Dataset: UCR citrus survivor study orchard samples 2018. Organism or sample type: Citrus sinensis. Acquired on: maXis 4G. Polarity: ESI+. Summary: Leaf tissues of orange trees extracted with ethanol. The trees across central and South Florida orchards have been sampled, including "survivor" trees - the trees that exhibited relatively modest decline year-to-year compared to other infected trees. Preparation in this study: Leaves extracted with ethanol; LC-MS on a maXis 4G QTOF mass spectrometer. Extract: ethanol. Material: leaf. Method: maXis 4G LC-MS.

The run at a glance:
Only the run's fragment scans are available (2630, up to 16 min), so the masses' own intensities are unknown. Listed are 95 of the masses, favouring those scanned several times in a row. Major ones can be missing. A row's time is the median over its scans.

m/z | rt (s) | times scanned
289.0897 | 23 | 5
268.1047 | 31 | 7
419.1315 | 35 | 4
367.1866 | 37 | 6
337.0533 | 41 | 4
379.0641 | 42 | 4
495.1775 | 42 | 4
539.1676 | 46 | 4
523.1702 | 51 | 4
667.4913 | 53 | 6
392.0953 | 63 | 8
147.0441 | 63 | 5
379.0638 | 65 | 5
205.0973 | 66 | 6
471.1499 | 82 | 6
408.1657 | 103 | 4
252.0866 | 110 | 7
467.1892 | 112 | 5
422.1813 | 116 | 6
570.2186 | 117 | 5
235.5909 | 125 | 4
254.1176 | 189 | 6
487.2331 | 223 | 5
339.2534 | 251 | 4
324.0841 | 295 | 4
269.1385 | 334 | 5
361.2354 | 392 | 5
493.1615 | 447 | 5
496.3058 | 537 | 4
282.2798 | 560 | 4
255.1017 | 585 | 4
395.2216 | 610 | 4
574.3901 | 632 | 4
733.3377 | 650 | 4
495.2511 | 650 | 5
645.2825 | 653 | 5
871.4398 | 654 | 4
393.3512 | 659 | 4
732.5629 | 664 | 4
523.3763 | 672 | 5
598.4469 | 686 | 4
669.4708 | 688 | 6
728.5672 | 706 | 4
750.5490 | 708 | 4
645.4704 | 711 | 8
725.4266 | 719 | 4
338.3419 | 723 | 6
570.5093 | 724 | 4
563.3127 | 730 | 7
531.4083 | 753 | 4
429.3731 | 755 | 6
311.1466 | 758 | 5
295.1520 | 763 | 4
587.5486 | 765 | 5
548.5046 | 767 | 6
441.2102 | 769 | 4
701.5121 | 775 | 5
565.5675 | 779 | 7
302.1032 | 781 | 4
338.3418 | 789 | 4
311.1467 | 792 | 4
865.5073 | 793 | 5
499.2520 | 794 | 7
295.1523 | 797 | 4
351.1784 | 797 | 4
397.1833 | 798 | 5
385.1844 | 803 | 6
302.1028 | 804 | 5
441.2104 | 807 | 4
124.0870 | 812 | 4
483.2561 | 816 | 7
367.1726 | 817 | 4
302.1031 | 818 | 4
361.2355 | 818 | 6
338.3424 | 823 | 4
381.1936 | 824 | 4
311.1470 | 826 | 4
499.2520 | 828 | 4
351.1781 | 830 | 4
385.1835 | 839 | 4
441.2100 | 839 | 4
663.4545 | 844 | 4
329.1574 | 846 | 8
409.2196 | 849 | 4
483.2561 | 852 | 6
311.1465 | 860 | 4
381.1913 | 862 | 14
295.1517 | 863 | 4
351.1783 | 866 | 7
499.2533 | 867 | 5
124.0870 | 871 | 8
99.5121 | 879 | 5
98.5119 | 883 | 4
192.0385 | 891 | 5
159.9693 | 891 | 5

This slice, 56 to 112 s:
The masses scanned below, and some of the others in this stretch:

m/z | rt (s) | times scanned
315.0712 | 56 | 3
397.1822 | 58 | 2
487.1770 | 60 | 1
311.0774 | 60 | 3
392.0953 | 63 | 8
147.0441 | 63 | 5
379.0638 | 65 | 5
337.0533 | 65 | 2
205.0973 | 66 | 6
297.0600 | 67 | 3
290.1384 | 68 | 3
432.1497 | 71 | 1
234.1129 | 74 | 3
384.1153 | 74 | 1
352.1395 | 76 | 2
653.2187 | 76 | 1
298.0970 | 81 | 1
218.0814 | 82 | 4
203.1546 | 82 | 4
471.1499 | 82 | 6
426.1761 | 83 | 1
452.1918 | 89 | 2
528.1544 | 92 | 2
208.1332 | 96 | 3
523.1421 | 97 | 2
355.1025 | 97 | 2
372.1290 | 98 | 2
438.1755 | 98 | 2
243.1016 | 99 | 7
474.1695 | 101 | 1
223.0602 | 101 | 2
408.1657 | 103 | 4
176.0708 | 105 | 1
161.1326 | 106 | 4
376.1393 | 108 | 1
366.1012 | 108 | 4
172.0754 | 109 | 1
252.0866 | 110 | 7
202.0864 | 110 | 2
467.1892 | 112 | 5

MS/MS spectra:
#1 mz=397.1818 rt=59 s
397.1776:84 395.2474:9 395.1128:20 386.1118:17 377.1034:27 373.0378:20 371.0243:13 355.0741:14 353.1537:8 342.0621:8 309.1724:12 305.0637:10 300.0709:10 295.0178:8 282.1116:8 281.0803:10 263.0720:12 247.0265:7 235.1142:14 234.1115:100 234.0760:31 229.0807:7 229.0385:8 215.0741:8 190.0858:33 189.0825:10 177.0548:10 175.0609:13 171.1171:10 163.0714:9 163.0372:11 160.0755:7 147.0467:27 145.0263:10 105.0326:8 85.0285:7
Small ions: 171.1171 C13H15+, 85.0285 C4H5O2+.

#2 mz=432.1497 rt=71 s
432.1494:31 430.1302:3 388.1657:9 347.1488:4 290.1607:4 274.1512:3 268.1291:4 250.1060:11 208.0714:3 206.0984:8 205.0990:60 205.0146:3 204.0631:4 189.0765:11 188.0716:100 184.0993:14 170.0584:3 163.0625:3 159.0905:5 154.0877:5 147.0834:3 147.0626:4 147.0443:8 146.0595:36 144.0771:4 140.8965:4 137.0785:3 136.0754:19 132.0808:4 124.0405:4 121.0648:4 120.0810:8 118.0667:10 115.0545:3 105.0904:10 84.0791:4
Small ions: 120.0810 C8H10N+, 105.0904 C5H13O2+.

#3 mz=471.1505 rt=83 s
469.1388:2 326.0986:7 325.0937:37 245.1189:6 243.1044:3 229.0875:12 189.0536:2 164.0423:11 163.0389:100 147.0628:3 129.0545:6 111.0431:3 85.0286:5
C21H27O12+; most likely C21H26O12 as [M+H]+. No structure assigned. This scan alone may not settle the call. (p = 0.76).
Chance of each structure for C21H26O12 [M+H]+: CC1OC(OCC2OC(Oc3ccc4ccc(=O)oc4c3)C(O)C(O)C2O)C(O)C(O)C1O (0.42); CC1OC(OC2C(Oc3ccc4ccc(=O)oc4c3)OC(CO)C(O)C2O)C(O)C(O)C1O (0.07); none of these (0.51)
Peak assignments: 85.0286 = C4H5O2+; 129.0545 = C6H9O3+; 163.0389 = C9H7O3+

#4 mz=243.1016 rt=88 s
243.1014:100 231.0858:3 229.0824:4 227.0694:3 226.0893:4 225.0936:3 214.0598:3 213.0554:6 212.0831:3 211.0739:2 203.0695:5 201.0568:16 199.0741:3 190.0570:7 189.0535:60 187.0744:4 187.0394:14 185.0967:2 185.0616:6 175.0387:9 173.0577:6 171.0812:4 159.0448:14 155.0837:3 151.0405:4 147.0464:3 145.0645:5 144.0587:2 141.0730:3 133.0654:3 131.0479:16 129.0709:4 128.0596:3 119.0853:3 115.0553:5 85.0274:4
The ion is C15H15O3+. This scan alone may not settle the call.

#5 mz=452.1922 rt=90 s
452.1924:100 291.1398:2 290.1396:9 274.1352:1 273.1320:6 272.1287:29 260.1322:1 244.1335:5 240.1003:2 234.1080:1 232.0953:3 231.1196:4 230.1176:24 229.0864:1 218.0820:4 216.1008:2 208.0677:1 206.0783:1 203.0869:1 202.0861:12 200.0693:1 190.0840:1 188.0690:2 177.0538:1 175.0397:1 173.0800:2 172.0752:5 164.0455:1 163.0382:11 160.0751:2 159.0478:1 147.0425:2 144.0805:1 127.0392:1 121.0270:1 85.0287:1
C22H30NO9+; most likely C22H29NO9 as [M+H]+. No structure assigned. (p = 0.83).
Peak assignments: 127.0392 = C6H7O3+; 160.0751 = C10H10NO+; 163.0382 = C9H7O3+; 172.0752 = C11H10NO+; 177.0538 = C10H9O3+; 202.0861 = C12H12NO2+; 216.1008 = C13H14NO2+; 218.0820 = C12H12NO3+; 229.0864 = C14H13O3+; 230.1176 = C14H16NO2+; 244.1335 = C15H18NO2+; 272.1287 = C16H18NO3+; 290.1396 = C16H20NO4+; 452.1924 = C22H30NO9+ (precursor)

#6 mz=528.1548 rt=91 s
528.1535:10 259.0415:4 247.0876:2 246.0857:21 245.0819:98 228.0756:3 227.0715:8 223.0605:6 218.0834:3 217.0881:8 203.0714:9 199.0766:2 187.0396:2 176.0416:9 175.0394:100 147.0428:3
Ranked ion formulas (unconfirmed): C27H25F3N3O3S+, score 0.35.

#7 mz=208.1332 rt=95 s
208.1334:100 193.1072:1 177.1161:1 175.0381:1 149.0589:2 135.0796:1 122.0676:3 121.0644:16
C12H18NO2+; most likely C12H18NO2 as [M]+. No structure assigned. (p = 0.84).
Chance of each structure for C12H18NO2 [M]+: COc1ccc(C(=O)C[N+](C)(C)C)cc1 (in silico) (0.16); [2-(3-methoxyphenyl)-2-oxoethyl]-trimethylazanium, COc1cccc(C(=O)C[N+](C)(C)C)c1 (0.08); none of these (0.76)
Peak assignments: 121.0644 = C8H9O+; 135.0796 = C9H11O+; 149.0589 = C9H9O2+; 208.1334 = C12H18NO2+ (precursor)

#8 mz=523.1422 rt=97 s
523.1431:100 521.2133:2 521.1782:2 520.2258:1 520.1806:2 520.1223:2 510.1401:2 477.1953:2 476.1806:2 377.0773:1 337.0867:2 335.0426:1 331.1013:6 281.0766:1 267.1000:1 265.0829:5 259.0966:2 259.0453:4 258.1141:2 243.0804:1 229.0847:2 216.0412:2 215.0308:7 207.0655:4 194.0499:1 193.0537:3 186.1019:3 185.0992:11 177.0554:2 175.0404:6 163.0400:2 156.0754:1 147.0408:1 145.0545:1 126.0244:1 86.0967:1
Small ions: 86.0967 C5H12N+.

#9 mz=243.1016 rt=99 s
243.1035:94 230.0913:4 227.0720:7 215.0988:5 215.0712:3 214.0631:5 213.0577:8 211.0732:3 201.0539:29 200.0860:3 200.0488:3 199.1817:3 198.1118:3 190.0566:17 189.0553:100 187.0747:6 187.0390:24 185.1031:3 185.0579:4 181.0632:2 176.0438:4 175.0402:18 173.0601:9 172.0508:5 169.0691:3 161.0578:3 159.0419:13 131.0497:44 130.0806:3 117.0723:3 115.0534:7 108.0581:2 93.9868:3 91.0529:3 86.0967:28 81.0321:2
Neutral losses: C3H6 to 201.0539, C4H8 to 187.0390. Small ions: 86.0967 C5H12N+.

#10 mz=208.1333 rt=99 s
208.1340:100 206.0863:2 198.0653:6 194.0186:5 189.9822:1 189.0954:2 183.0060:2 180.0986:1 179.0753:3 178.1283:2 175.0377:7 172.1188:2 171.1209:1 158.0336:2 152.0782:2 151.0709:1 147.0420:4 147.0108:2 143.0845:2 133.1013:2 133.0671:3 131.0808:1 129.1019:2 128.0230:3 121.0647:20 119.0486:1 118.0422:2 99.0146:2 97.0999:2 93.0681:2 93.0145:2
The ion is C12H18NO2+.

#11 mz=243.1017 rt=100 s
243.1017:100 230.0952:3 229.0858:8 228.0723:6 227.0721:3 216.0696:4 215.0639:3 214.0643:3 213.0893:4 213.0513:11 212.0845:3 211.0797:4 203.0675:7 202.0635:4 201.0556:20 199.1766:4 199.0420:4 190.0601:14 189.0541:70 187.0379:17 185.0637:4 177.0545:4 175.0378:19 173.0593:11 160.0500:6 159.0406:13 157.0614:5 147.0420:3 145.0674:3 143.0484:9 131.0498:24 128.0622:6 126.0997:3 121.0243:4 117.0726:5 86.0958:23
Neutral losses: C3H6 to 201.0556, C4H8 to 187.0379, C5H8 to 175.0378. Small ions: 86.0958 C5H12N+.

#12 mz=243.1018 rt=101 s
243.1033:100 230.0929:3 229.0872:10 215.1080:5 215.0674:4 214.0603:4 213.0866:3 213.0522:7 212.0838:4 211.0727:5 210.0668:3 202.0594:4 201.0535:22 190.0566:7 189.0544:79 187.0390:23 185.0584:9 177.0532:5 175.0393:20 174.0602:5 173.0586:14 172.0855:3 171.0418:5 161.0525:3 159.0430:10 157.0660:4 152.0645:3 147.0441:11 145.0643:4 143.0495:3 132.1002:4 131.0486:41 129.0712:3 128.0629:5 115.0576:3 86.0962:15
Neutral losses: C4H8 to 187.0390, C5H8 to 175.0393. Small ions: 86.0962 C5H12N+.

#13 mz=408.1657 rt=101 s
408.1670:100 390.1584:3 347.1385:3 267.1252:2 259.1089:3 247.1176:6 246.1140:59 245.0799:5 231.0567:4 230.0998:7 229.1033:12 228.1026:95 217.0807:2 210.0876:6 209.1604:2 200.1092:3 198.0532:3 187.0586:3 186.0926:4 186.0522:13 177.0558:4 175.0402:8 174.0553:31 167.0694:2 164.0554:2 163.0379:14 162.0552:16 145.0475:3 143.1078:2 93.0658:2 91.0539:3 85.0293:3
C20H26NO8+; most likely C20H25NO8 as [M+H]+. No structure assigned. This scan alone may not settle the call. (p = 0.80).
Peak assignments: 162.0552 = C9H8NO2+; 163.0379 = C9H7O3+; 174.0553 = C10H8NO2+; 186.0522 = C8H10O5+•; 228.1026 = C14H14NO2+; 245.0799 = C14H13O4+; 408.1670 = C20H26NO8+ (precursor)

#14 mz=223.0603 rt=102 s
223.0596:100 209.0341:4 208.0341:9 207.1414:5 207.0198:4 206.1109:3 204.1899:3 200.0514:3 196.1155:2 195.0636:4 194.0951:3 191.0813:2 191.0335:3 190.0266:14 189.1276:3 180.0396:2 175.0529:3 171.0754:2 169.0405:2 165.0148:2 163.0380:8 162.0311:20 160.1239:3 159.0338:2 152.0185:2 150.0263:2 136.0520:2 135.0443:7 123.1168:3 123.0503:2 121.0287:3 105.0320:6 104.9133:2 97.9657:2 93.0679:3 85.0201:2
[M+H]+ of C11H10O5; a weak lead is Isofraxidin, COc1cc2ccc(=O)oc2c(OC)c1O or something close to it.

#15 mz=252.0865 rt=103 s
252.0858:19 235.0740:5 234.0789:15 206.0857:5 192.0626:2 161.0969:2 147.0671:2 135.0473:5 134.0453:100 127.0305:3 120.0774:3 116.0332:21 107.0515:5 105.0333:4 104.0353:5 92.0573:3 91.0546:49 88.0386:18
C12H14NO5+; most likely C12H13NO5 as [M+H]+. No structure assigned. This scan alone may not settle the call. (p = 0.93).
Chance of each structure for C12H13NO5 [M+H]+: n-carboxyacetyl-d-phenylalanine, O=C(O)CC(=O)NC(Cc1ccccc1)C(=O)O (0.31); none of these (0.69)
Peak assignments: 88.0386 = C3H6NO2+; 91.0546 = C7H7+; 105.0333 = C7H5O+; 116.0332 = C4H6NO3+; 134.0453 = C4H8NO4+; 252.0858 = C12H14NO5+ (precursor)

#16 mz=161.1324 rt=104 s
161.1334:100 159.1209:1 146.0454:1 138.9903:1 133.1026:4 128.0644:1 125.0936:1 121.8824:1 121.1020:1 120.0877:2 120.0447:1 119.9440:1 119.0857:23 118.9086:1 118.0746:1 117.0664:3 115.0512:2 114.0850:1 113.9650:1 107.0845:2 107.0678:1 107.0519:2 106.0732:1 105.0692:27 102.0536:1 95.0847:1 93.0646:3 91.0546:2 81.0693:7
The ion is C12H17+. This scan alone may not settle the call. (p = 0.97).
Peak assignments: 81.0693 = C6H9+; 91.0546 = C7H7+; 105.0692 = C8H9+; 119.0857 = C9H11+; 161.1334 = C12H17+ (precursor)

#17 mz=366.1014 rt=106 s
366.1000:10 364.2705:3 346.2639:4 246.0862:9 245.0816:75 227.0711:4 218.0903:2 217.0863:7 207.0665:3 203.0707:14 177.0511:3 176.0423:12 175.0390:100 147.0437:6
Ion formula probably C17H20NO6S+. (p = 0.83).
Peak assignments: 147.0437 = C9H7O2+; 175.0390 = C10H7O3+; 203.0707 = C12H11O3+; 217.0863 = C13H13O3+; 245.0816 = C14H13O4+; 366.1000 = C17H20NO6S+ (precursor)

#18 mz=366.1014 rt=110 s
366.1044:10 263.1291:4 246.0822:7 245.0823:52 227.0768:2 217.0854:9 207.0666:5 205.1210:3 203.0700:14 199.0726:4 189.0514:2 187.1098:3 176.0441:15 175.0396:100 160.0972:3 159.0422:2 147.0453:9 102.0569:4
Ion formula probably C17H20NO6S+. This scan alone may not settle the call. (p = 0.75).
Peak assignments: 175.0396 = C10H7O3+; 203.0700 = C12H11O3+; 217.0854 = C13H13O3+; 366.1044 = C17H20NO6S+ (precursor)

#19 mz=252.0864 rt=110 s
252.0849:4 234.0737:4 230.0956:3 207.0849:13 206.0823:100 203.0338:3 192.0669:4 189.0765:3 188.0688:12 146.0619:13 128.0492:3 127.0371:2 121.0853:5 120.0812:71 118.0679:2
The ion is C12H14NO5+. This scan alone may not settle the call.

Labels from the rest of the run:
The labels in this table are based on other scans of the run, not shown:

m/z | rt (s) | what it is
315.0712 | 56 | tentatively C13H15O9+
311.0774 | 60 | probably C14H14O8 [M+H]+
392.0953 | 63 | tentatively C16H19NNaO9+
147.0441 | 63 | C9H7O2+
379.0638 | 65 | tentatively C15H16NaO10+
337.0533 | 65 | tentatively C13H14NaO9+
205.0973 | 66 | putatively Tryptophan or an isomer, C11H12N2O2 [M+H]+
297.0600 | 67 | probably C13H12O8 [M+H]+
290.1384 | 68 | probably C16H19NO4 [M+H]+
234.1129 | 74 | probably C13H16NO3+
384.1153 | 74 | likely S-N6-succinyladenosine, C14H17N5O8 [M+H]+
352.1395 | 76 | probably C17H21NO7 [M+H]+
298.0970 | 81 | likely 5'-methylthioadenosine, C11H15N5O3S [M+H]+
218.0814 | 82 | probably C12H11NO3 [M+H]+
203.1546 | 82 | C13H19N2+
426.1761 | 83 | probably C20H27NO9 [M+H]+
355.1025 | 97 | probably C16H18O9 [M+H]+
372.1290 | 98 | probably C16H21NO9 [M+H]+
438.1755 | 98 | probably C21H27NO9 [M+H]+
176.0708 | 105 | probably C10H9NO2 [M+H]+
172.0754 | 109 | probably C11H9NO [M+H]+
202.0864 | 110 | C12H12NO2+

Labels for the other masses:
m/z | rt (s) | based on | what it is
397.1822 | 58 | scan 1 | no label
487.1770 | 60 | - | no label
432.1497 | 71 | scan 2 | no label
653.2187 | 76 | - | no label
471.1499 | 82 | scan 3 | probably C21H26O12 [M+H]+
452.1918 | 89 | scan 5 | probably C22H29NO9 [M+H]+
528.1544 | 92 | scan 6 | no label
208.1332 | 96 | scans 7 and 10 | probably C12H18NO2 [M]+
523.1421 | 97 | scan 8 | no label
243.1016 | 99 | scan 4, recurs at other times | probably C15H15O3+ (perhaps background, or a peak's tail)
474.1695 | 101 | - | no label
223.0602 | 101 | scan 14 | tentatively Isofraxidin or an isomer, C11H10O5 [M+H]+
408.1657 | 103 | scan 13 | probably C20H25NO8 [M+H]+
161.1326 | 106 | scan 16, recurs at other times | probably C12H17+ (perhaps background, or a peak's tail)
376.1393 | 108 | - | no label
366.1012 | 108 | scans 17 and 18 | tentatively C17H20NO6S+
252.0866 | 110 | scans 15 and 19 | probably C12H13NO5 [M+H]+
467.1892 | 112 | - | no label